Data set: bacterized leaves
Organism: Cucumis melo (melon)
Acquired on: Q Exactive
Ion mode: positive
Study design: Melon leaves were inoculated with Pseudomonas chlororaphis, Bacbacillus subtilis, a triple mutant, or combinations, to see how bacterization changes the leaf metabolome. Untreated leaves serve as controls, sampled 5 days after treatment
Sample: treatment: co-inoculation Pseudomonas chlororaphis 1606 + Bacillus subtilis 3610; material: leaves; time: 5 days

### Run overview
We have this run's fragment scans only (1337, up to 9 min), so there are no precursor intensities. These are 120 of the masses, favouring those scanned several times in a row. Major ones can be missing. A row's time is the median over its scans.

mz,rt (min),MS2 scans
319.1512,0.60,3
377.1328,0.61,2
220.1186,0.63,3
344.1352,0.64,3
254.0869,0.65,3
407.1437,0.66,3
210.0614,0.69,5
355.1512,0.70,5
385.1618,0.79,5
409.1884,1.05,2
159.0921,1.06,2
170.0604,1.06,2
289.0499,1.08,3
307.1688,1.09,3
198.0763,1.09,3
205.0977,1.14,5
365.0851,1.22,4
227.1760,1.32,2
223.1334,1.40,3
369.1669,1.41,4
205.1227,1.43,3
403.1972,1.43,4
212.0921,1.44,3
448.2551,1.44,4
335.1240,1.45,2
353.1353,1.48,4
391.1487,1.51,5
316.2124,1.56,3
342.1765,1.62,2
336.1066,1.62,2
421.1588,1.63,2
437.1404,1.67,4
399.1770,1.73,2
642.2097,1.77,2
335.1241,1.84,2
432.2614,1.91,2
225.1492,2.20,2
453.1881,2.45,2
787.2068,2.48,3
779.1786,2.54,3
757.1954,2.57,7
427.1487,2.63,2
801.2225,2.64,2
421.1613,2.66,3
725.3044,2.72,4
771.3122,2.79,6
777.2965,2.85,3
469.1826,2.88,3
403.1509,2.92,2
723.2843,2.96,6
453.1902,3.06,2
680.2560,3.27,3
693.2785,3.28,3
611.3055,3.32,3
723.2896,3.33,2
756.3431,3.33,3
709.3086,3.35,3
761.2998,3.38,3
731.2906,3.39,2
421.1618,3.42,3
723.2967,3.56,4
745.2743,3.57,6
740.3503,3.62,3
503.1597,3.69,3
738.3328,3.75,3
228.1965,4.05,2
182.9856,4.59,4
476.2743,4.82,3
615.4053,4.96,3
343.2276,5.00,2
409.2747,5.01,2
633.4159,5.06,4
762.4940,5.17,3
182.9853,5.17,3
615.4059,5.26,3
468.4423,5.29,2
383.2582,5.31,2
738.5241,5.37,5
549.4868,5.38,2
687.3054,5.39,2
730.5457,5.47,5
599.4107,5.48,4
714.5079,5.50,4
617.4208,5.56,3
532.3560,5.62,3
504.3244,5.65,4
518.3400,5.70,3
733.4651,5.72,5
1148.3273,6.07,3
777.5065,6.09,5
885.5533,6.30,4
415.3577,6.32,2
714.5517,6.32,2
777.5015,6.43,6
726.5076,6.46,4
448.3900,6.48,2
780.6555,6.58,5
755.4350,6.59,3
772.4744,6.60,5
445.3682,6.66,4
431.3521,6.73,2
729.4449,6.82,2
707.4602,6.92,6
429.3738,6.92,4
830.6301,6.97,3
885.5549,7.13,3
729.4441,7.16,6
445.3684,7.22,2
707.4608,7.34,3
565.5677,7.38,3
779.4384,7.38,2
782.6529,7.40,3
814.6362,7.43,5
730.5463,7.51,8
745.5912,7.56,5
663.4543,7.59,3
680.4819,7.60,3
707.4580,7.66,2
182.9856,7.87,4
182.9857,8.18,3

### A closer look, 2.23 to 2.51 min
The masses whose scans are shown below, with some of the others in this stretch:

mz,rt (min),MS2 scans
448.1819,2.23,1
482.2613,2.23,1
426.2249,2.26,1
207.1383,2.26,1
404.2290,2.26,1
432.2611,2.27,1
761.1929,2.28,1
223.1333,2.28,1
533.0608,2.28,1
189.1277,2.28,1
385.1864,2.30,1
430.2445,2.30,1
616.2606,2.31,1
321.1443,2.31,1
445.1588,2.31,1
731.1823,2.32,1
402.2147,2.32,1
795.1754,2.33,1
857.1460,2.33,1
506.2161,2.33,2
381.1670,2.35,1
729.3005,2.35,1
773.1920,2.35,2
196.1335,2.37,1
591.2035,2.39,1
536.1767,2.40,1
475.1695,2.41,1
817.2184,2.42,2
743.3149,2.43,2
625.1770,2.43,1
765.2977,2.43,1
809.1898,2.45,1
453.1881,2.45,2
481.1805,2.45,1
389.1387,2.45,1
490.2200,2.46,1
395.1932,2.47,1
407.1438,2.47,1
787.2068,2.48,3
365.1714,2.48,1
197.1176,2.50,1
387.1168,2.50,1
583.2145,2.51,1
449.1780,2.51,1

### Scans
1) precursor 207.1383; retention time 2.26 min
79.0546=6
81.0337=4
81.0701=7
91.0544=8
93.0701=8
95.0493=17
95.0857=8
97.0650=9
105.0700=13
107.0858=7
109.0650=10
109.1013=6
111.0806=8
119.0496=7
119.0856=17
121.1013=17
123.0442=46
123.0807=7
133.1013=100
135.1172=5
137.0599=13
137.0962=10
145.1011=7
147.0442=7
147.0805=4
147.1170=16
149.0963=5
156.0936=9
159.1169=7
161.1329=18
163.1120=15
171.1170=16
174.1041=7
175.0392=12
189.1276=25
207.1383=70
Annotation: The ion is C13H19O2+.
Peak formulas, by exact mass:
  207.1383 C13H19O2+ precursor
  189.1276 C13H17O+
  171.1170 C13H15+
  163.1120 C11H15O+
  161.1329 C12H17+
  159.1169 C12H15+
  149.0963 C10H13O+
  147.1170 C11H15+
  147.0805 C10H11O+
  145.1011 C11H13+
  137.0962 C9H13O+
  137.0599 C8H9O2+
  135.1172 C10H15+
  133.1013 C10H13+
  123.0807 C8H11O+
  123.0442 C7H7O2+
  121.1013 C9H13+
  119.0856 C9H11+
  119.0496 C8H7O+
  111.0806 C7H11O+
  109.1013 C8H13+
  109.0650 C7H9O+
  107.0858 C8H11+
  105.0700 C8H9+
  97.0650 C6H9O+
  95.0857 C7H11+
  95.0493 C6H7O+
  93.0701 C7H9+
  91.0544 C7H7+
  81.0701 C6H9+
  81.0337 C5H5O+
  79.0546 C6H7+

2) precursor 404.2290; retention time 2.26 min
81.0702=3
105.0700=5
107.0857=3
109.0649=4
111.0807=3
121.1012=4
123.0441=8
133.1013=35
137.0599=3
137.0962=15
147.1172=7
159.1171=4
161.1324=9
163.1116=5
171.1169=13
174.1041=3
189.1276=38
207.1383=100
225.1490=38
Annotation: Ion C19H34NO8+, likely [M+NH4]+ of C19H30O8; structure open.
Peak formulas, by exact mass:
  225.1490 C13H21O3+
  207.1383 C13H19O2+
  189.1276 C13H17O+
  171.1169 C13H15+
  163.1116 C11H15O+
  161.1324 C12H17+
  159.1171 C12H15+
  147.1172 C11H15+
  137.0962 C9H13O+
  133.1013 C10H13+
  123.0441 C7H7O2+
  121.1012 C9H13+
  105.0700 C8H9+

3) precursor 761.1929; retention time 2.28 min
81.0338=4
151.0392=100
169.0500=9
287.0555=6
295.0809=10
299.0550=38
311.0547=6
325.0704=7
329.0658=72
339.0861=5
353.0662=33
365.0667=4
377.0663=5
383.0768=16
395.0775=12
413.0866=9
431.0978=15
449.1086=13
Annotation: Ion C35H37O19+, likely [M+H]+ of C35H36O19; structure open.
Peak formulas, by exact mass:
  449.1086 C21H21O11+
  431.0978 C21H19O10+
  413.0866 C21H17O9+
  395.0775 C21H15O8+
  383.0768 C20H15O8+
  377.0663 C21H13O7+
  365.0667 C20H13O7+
  353.0662 C19H13O7+
  339.0861 C19H15O6+
  329.0658 C17H13O7+
  325.0704 C18H13O6+
  311.0547 C17H11O6+
  299.0550 C16H11O6+
  295.0809 C14H15O7+
  287.0555 C15H11O6+
  169.0500 C8H9O4+
  151.0392 C8H7O3+
  81.0338 C5H5O+
Possible structures for C35H36O19 [M+H]+ (probability):
  16% COc1cc(C(=O)OCC2OC(OC3C(c4c(O)cc5oc(-c6ccc(O)c(O)c6)cc(=O)c5c4O)OC(CO)C(O)C3O)C(O)C(O)C2O)ccc1O (in silico)
  6% COc1cc(C(=O)OCC2OC(Oc3cc4oc(-c5ccc(O)c(O)c5)cc(=O)c4c(O)c3C3OC(CO)C(O)C(O)C3O)C(O)C(O)C2O)ccc1O (in silico)
  78% something else

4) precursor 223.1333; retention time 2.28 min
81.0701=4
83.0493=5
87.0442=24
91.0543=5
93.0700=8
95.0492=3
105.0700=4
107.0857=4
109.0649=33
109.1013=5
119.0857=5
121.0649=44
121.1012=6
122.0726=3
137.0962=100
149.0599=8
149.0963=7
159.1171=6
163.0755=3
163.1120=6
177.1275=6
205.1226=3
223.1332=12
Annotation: The ion is C13H19O3+.
Peak formulas, by exact mass:
  223.1332 C13H19O3+ precursor
  177.1275 C12H17O+
  163.1120 C11H15O+
  159.1171 C12H15+
  149.0963 C10H13O+
  149.0599 C9H9O2+
  137.0962 C9H13O+
  121.1012 C9H13+
  121.0649 C8H9O+
  119.0857 C9H11+
  109.1013 C8H13+
  109.0649 C7H9O+
  93.0700 C7H9+
  91.0543 C7H7+
  87.0442 C4H7O2+
  83.0493 C5H7O+
  81.0701 C6H9+

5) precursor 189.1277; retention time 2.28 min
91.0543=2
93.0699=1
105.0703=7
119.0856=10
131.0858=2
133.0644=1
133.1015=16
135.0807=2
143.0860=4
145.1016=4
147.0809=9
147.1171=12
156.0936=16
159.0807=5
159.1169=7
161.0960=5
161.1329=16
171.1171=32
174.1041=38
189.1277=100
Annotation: The ion is C13H17O+.
Peak formulas, by exact mass:
  189.1277 C13H17O+ precursor
  174.1041 C12H14O+•
  171.1171 C13H15+
  161.1329 C12H17+
  161.0960 C11H13O+
  159.1169 C12H15+
  159.0807 C11H11O+
  156.0936 C12H12+•
  147.1171 C11H15+
  147.0809 C10H11O+
  145.1016 C11H13+
  143.0860 C11H11+
  135.0807 C9H11O+
  133.1015 C10H13+
  131.0858 C10H11+
  119.0856 C9H11+
  105.0703 C8H9+
  91.0543 C7H7+

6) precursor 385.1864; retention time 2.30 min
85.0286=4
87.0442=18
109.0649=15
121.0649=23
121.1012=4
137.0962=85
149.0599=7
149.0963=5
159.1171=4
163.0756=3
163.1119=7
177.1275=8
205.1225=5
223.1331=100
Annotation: Ion C19H29O8+, likely [M+H]+ of C19H28O8; structure open.
Peak formulas, by exact mass:
  223.1331 C13H19O3+
  205.1225 C13H17O2+
  177.1275 C12H17O+
  163.1119 C11H15O+
  159.1171 C12H15+
  149.0963 C10H13O+
  149.0599 C9H9O2+
  137.0962 C9H13O+
  121.1012 C9H13+
  121.0649 C8H9O+
  109.0649 C7H9O+
  87.0442 C4H7O2+
  85.0286 C4H5O2+
Possible structures for C19H28O8 [M+H]+ (probability):
  10% CC1=CC(=O)CC(C)(C)C1C=CC(=O)COC1OC(CO)C(O)C(O)C1O (in silico)
  7% Excoecarioside B, CC1C=CC2(O1)C(COC1OC(CO)C(O)C(O)C1O)=CC(=O)CC2(C)C
  83% something else

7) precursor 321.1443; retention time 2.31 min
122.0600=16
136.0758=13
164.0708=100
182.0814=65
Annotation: The ion is C16H21N2O5+.
Peak formulas, by exact mass:
  182.0814 C9H12NO3+
  164.0708 C9H10NO2+
  136.0758 C8H10NO+
  122.0600 C7H8NO+

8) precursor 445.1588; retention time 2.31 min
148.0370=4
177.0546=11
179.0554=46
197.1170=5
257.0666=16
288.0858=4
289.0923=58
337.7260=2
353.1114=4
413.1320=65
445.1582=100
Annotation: Ranked ion formulas (unconfirmed): C20H26N2NaO8+, score 0.46. Mass differences fit CH4O to 413.1320.

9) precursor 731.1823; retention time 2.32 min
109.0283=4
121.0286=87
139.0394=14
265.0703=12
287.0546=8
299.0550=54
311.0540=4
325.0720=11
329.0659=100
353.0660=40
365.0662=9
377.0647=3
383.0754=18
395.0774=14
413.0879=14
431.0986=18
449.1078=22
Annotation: Ion C34H35O18+, likely [M+H]+ of C34H34O18; structure open. Class: Flavonoids.
Peak formulas, by exact mass:
  449.1078 C21H21O11+
  431.0986 C21H19O10+
  413.0879 C21H17O9+
  395.0774 C21H15O8+
  383.0754 C20H15O8+
  365.0662 C20H13O7+
  353.0660 C19H13O7+
  329.0659 C17H13O7+
  325.0720 C18H13O6+
  299.0550 C16H11O6+
  287.0546 C15H11O6+
  265.0703 C13H13O6+
  139.0394 C7H7O3+
  121.0286 C7H5O2+

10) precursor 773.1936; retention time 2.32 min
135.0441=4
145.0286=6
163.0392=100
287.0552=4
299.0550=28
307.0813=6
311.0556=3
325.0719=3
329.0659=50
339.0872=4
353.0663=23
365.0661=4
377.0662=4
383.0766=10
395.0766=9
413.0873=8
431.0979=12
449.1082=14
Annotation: Ion C36H37O19+, likely [M+H]+ of C36H36O19; structure open. Class: Flavonoids.
Peak formulas, by exact mass:
  449.1082 C21H21O11+
  431.0979 C21H19O10+
  413.0873 C21H17O9+
  395.0766 C21H15O8+
  383.0766 C20H15O8+
  377.0662 C21H13O7+
  353.0663 C19H13O7+
  329.0659 C17H13O7+
  307.0813 C15H15O7+
  299.0550 C16H11O6+
  287.0552 C15H11O6+
  163.0392 C9H7O3+
  145.0286 C9H5O2+
  135.0441 C8H7O2+
Possible structures for C36H36O19 [M+H]+ (probability):
  14% O=C(C=Cc1ccc(O)c(O)c1)OCC1OC(OC2C(c3c(O)cc4oc(-c5ccc(O)c(O)c5)cc(=O)c4c3O)OC(CO)C(O)C2O)C(O)C(O)C1O (in silico)
  6% O=C(C=Cc1ccc(O)c(O)c1)OCC1OC(Oc2cc3oc(-c4ccc(O)c(O)c4)cc(=O)c3c(O)c2C2OC(CO)C(O)C(O)C2O)C(O)C(O)C1O (in silico)
  80% something else

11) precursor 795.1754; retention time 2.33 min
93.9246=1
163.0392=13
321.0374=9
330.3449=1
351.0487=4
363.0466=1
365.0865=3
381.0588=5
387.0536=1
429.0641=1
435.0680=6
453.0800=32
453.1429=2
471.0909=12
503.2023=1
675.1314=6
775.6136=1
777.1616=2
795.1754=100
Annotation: Appears at about the same time as scan 10, and together they fit one molecule, C36H36O19, as [M+H]+ there and [M+Na]+ here. That would make the ion C36H36NaO19+.
Peak formulas, by exact mass:
  795.1754 C36H36NaO19+ precursor
  777.1616 C36H34NaO18+
  675.1314 C32H28NaO15+
  453.0800 C21H18NaO10+
  435.0680 C21H16NaO9+
  429.0641 C15H18NaO13+
  387.0536 C13H16NaO12+
  381.0588 C18H14NaO8+
  351.0487 C17H12NaO7+
  321.0374 C16H10NaO6+
  163.0392 C9H7O3+
Possible structures for C36H36O19 [M+Na]+ (probability):
  18% O=C(C=Cc1ccc(O)c(O)c1)OCC1OC(OC2C(c3c(O)cc4oc(-c5ccc(O)c(O)c5)cc(=O)c4c3O)OC(CO)C(O)C2O)C(O)C(O)C1O (in silico)
  3% O=C(C=Cc1ccc(O)c(O)c1)OCC1OC(Oc2cc3oc(-c4ccc(O)c(O)c4)cc(=O)c3c(O)c2C2OC(CO)C(O)C(O)C2O)C(O)C(O)C1O (in silico)
  79% something else

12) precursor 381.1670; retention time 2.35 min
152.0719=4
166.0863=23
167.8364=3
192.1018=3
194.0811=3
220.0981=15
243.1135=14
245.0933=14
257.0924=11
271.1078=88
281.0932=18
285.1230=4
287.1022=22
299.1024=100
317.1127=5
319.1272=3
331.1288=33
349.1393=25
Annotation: Ion C18H25N2O7+, likely [M+H]+ of C18H24N2O7; structure open.
Peak formulas, by exact mass:
  349.1393 C17H21N2O6+
  331.1288 C17H19N2O5+
  317.1127 C16H17N2O5+
  299.1024 C16H15N2O4+
  287.1022 C15H15N2O4+
  281.0932 C16H13N2O3+
  271.1078 C15H15N2O3+
  245.0933 C13H13N2O3+
  243.1135 C14H15N2O2+
  220.0981 C12H14NO3+
  166.0863 C9H12NO2+

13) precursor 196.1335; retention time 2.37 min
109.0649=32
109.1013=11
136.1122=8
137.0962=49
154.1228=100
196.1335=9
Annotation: The ion is C11H18NO2+.
Peak formulas, by exact mass:
  196.1335 C11H18NO2+ precursor
  154.1228 C9H16NO+
  137.0962 C9H13O+
  136.1122 C9H14N+
  109.1013 C8H13+
  109.0649 C7H9O+

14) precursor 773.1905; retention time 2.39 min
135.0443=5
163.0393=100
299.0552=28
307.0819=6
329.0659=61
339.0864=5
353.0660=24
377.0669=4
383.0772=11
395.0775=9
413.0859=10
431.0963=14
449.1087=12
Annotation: Ion C36H37O19+, likely [M+H]+ of C36H36O19; structure open. Class: Flavonoids.
Peak formulas, by exact mass:
  449.1087 C21H21O11+
  431.0963 C21H19O10+
  413.0859 C21H17O9+
  395.0775 C21H15O8+
  383.0772 C20H15O8+
  377.0669 C21H13O7+
  353.0660 C19H13O7+
  339.0864 C19H15O6+
  329.0659 C17H13O7+
  307.0819 C15H15O7+
  299.0552 C16H11O6+
  163.0393 C9H7O3+
  135.0443 C8H7O2+
Possible structures for C36H36O19 [M+H]+ (probability):
  14% O=C(C=Cc1ccc(O)c(O)c1)OCC1OC(OC2C(c3c(O)cc4oc(-c5ccc(O)c(O)c5)cc(=O)c4c3O)OC(CO)C(O)C2O)C(O)C(O)C1O (in silico)
  6% O=C(C=Cc1ccc(O)c(O)c1)OCC1OC(Oc2cc3oc(-c4ccc(O)c(O)c4)cc(=O)c3c(O)c2C2OC(CO)C(O)C(O)C2O)C(O)C(O)C1O (in silico)
  80% something else

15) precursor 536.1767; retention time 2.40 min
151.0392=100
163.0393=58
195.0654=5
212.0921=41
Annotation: The ion is C25H30NO12+.
Peak formulas, by exact mass:
  212.0921 C10H14NO4+
  195.0654 C10H11O4+
  163.0393 C9H7O3+
  151.0392 C8H7O3+

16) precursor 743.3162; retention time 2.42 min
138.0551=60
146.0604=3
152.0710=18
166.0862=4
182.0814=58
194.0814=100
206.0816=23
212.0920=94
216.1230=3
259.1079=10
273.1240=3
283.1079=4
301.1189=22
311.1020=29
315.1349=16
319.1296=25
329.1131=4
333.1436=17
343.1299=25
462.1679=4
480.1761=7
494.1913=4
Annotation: By mass alone: 152.0710 C8H10NO2+, 138.0551 C7H8NO2+.

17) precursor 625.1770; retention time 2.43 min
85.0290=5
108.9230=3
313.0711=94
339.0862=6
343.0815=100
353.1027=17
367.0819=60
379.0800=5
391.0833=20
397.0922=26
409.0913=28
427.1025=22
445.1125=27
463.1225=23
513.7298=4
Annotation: The ion is C28H33O16+.
Peak formulas, by exact mass:
  463.1225 C22H23O11+
  445.1125 C22H21O10+
  427.1025 C22H19O9+
  397.0922 C21H17O8+
  367.0819 C20H15O7+
  353.1027 C20H17O6+
  343.0815 C18H15O7+
  339.0862 C19H15O6+
  313.0711 C17H13O6+
  85.0290 C4H5O2+

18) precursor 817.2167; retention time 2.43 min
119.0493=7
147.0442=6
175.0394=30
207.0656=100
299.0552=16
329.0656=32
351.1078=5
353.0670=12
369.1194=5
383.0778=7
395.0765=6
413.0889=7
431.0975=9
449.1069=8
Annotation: [M+H]+ of C38H40O20; a weak lead is 7-O-(6-sinapoylglucosyl)isoorientin, COc1cc(C=CC(=O)OCC2OC(Oc3cc4oc(-c5ccc(O)c(O)c5)cc(=O)c4c(O)c3C3OC(CO)C(O)C(O)C3O)C(O)C(O)C2O)cc(OC)c1O or something close to it.
Peak formulas, by exact mass:
  449.1069 C21H21O11+
  431.0975 C21H19O10+
  413.0889 C21H17O9+
  395.0765 C21H15O8+
  383.0778 C20H15O8+
  369.1194 C17H21O9+
  353.0670 C19H13O7+
  351.1078 C17H19O8+
  329.0656 C17H13O7+
  299.0552 C16H11O6+
  207.0656 C11H11O4+
  175.0394 C10H7O3+
  147.0442 C9H7O2+
  119.0493 C8H7O+
Possible structures for C38H40O20 [M+H]+ (probability):
  27% 7-O-(6-sinapoylglucosyl)isoorientin, COc1cc(C=CC(=O)OCC2OC(Oc3cc4oc(-c5ccc(O)c(O)c5)cc(=O)c4c(O)c3C3OC(CO)C(O)C(O)C3O)C(O)C(O)C2O)cc(OC)c1O
  73% something else

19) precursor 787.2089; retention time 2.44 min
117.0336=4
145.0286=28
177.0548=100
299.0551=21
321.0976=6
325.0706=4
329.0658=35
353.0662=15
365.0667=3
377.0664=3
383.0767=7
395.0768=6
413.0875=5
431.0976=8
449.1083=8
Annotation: COc1cc(C=CC(=O)OCC2OC(OC3C(c4c(O)cc5oc(-c6ccc(O)c(O)c6)cc(=O)c5c4O)OC(CO)C(O)C3O)C(O)C(O)C2O)ccc1O or a close isomer (C37H38O19, [M+H]+).
Peak formulas, by exact mass:
  449.1083 C21H21O11+
  431.0976 C21H19O10+
  413.0875 C21H17O9+
  395.0768 C21H15O8+
  383.0767 C20H15O8+
  353.0662 C19H13O7+
  329.0658 C17H13O7+
  321.0976 C16H17O7+
  299.0551 C16H11O6+
  177.0548 C10H9O3+
  145.0286 C9H5O2+
Possible structures for C37H38O19 [M+H]+ (probability):
  19% COc1cc(C=CC(=O)OCC2OC(OC3C(c4c(O)cc5oc(-c6ccc(O)c(O)c6)cc(=O)c5c4O)OC(CO)C(O)C3O)C(O)C(O)C2O)ccc1O
  8% 7-O-(6-feruoylglucosyl)isoorientin, COc1cc(C=CC(=O)OCC2OC(Oc3cc4oc(-c5ccc(O)c(O)c5)cc(=O)c4c(O)c3C3OC(CO)C(O)C(O)C3O)C(O)C(O)C2O)ccc1O
  73% something else

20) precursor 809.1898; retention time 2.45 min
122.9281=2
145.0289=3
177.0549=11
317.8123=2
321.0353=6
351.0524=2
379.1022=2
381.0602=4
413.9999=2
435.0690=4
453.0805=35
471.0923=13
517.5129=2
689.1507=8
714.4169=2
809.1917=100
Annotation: Elutes with scan 19, and the two masses fit one molecule, C37H38O19, as [M+H]+ there and [M+Na]+ here. COc1cc(C=CC(=O)OCC2OC(OC3C(c4c(O)cc5oc(-c6ccc(O)c(O)c6)cc(=O)c5c4O)OC(CO)C(O)C3O)C(O)C(O)C2O)ccc1O or a close isomer (C37H38O19, [M+Na]+). Class: Flavonoids.
Peak formulas, by exact mass:
  809.1917 C37H38NaO19+ precursor
  435.0690 C21H16NaO9+
  351.0524 C10H16NaO12+
  177.0549 C10H9O3+
  145.0289 C9H5O2+
Possible structures for C37H38O19 [M+Na]+ (probability):
  24% COc1cc(C=CC(=O)OCC2OC(OC3C(c4c(O)cc5oc(-c6ccc(O)c(O)c6)cc(=O)c5c4O)OC(CO)C(O)C3O)C(O)C(O)C2O)ccc1O
  76% something else

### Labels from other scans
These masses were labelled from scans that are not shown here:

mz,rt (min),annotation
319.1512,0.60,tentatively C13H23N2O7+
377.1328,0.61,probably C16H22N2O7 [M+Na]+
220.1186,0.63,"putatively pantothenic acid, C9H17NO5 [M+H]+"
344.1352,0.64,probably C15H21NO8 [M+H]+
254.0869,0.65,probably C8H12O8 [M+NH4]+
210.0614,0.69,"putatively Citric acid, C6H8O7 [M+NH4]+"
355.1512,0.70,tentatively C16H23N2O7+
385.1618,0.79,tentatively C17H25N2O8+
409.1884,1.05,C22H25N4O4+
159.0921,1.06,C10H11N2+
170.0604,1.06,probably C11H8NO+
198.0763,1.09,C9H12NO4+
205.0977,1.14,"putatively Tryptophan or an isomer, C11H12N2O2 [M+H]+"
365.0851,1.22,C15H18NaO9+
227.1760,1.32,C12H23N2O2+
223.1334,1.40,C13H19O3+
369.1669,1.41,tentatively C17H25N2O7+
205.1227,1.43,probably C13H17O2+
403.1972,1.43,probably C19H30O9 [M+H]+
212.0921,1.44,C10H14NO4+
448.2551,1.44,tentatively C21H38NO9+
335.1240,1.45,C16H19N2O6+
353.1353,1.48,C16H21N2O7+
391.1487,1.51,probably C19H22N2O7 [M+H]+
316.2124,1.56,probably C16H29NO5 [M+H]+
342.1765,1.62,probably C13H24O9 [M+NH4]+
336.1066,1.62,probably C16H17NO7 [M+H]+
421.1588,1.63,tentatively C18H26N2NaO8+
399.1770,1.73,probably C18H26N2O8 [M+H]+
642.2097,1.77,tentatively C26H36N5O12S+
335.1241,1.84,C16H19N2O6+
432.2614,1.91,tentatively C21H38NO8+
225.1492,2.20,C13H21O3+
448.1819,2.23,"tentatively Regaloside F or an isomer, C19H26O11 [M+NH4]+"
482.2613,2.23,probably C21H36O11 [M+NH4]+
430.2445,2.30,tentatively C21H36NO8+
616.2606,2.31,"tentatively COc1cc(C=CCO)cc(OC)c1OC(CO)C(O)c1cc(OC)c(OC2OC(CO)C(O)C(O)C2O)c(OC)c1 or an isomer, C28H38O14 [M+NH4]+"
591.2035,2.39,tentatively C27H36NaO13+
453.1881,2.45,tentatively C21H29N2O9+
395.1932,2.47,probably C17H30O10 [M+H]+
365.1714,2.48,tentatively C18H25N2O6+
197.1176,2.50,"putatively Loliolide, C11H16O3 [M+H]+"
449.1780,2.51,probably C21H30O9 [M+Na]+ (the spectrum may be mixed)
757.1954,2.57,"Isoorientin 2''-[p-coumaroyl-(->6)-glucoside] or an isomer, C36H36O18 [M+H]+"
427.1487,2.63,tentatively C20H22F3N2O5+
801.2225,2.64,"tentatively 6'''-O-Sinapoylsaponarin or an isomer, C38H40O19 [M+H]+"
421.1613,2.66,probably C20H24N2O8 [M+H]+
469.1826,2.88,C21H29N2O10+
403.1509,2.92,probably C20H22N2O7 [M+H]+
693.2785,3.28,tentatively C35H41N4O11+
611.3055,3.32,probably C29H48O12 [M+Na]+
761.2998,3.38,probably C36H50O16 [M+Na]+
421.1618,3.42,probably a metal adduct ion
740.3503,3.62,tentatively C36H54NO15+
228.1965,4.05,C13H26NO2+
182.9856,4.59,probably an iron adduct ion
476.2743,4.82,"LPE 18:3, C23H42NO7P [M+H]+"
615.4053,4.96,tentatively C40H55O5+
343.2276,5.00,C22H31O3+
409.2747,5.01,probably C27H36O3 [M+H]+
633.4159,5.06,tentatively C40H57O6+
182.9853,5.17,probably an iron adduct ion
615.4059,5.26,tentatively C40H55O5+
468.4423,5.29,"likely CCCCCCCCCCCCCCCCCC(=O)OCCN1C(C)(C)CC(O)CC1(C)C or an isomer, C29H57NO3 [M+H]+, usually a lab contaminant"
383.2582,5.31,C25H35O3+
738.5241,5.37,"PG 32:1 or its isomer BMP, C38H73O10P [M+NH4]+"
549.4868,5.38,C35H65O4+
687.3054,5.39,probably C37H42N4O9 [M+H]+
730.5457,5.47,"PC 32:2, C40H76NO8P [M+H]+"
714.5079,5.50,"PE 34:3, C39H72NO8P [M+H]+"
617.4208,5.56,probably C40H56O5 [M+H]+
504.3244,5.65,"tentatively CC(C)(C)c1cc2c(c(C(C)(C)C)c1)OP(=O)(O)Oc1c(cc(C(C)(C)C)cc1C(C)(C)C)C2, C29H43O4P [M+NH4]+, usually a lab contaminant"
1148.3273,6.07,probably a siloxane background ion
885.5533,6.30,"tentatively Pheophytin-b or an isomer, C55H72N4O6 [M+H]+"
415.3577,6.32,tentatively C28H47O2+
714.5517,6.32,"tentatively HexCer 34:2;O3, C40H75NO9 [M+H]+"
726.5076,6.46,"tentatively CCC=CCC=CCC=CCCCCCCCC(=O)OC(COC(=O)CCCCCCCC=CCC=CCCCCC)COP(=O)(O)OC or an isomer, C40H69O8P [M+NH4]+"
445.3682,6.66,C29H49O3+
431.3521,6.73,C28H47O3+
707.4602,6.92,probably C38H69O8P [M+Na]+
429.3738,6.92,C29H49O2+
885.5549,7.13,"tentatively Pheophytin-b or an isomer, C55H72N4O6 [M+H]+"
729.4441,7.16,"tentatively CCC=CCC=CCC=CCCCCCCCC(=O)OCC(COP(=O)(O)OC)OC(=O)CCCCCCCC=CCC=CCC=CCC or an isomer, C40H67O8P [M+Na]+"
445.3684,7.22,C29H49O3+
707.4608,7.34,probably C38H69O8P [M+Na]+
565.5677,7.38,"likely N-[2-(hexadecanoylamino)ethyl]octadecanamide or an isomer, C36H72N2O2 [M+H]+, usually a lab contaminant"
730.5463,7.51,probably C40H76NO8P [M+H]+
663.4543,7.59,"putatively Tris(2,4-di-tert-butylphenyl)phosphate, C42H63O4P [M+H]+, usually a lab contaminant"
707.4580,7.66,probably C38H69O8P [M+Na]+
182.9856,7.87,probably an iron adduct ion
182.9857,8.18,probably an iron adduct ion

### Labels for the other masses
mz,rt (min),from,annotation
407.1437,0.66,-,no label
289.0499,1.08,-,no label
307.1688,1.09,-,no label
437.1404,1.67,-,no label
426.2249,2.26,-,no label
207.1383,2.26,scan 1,C13H19O2+
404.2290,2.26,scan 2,probably C19H30O8 [M+NH4]+
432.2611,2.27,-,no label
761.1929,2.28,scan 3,probably C35H36O19 [M+H]+
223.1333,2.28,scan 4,C13H19O3+
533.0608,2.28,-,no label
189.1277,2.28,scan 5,C13H17O+
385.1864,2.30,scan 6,probably C19H28O8 [M+H]+
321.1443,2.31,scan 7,C16H21N2O5+
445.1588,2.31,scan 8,no label
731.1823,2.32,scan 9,probably C34H34O18 [M+H]+
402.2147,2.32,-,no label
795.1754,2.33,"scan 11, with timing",probably [M+Na]+ of the molecule that gives 773.1920 (C36H36O19)
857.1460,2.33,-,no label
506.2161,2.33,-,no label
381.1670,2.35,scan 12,probably C18H24N2O7 [M+H]+
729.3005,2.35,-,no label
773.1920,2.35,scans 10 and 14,probably C36H36O19 [M+H]+
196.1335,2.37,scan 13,C11H18NO2+
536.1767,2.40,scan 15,C25H30NO12+
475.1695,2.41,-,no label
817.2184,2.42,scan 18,"tentatively 7-O-(6-sinapoylglucosyl)isoorientin or an isomer, C38H40O20 [M+H]+"
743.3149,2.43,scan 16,no label
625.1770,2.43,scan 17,C28H33O16+
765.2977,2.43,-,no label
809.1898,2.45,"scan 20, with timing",probably [M+Na]+ of the molecule that gives 787.2068 (C37H38O19)
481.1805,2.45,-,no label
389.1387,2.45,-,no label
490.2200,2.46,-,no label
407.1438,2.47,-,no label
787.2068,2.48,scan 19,"COc1cc(C=CC(=O)OCC2OC(OC3C(c4c(O)cc5oc(-c6ccc(O)c(O)c6)cc(=O)c5c4O)OC(CO)C(O)C3O)C(O)C(O)C2O)ccc1O or an isomer, C37H38O19 [M+H]+"
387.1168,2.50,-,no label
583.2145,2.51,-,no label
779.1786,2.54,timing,probably [M+Na]+ of the molecule that gives 757.1954 (C36H36O18)
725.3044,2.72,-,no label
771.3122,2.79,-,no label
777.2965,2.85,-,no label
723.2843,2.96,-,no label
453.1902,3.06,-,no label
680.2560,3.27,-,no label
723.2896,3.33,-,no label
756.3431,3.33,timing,probably [M+NH4]+ of the molecule that gives 761.2998 (C36H50O16)
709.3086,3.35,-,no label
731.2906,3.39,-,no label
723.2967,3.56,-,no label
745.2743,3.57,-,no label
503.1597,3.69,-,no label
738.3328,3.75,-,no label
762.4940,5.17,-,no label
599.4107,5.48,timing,probably [M+H-H2O]+ of the molecule that gives 617.4208 (C40H56O5)
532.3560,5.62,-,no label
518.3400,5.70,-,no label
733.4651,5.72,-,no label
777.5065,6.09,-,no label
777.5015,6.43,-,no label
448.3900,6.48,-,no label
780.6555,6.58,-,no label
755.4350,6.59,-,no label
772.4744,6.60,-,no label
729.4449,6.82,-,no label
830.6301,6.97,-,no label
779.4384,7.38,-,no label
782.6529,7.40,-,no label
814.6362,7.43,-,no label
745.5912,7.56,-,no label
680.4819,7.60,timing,"probably [M+NH4]+ of the molecule that gives 663.4543 (putatively Tris(2,4-di-tert-butylphenyl)phosphate), usually a lab contaminant"

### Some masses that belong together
- At 2.35 min, 2 masses probably come from one molecule, C36H36O19: 773.1920 [M+H]+ and 795.1754 [M+Na]+.
- At 2.48 min, 2 masses probably come from one molecule, COc1cc(C=CC(=O)OCC2OC(OC3C(c4c(O)cc5oc(-c6ccc(O)c(O)c6)cc(=O)c5c4O)OC(CO)C(O)C3O)C(O)C(O)C2O)ccc1O or an isomer (C37H38O19): 787.2068 [M+H]+ and 809.1898 [M+Na]+.
- At 2.57 min, 2 masses probably come from one molecule, Isoorientin 2''-[p-coumaroyl-(->6)-glucoside] or an isomer (C36H36O18): 757.1954 [M+H]+ and 779.1786 [M+Na]+.
- At 3.38 min, 2 masses probably come from one molecule, C36H50O16: 761.2998 [M+Na]+ and 756.3431 [M+NH4]+.
- At 5.56 min, 2 masses probably come from one molecule, C40H56O5: 617.4208 [M+H]+ and 599.4107 [M+H-H2O]+.
- At 7.59 min, 2 masses probably come from one molecule, putatively Tris(2,4-di-tert-butylphenyl)phosphate (C42H63O4P), usually a lab contaminant: 663.4543 [M+H]+ and 680.4819 [M+NH4]+.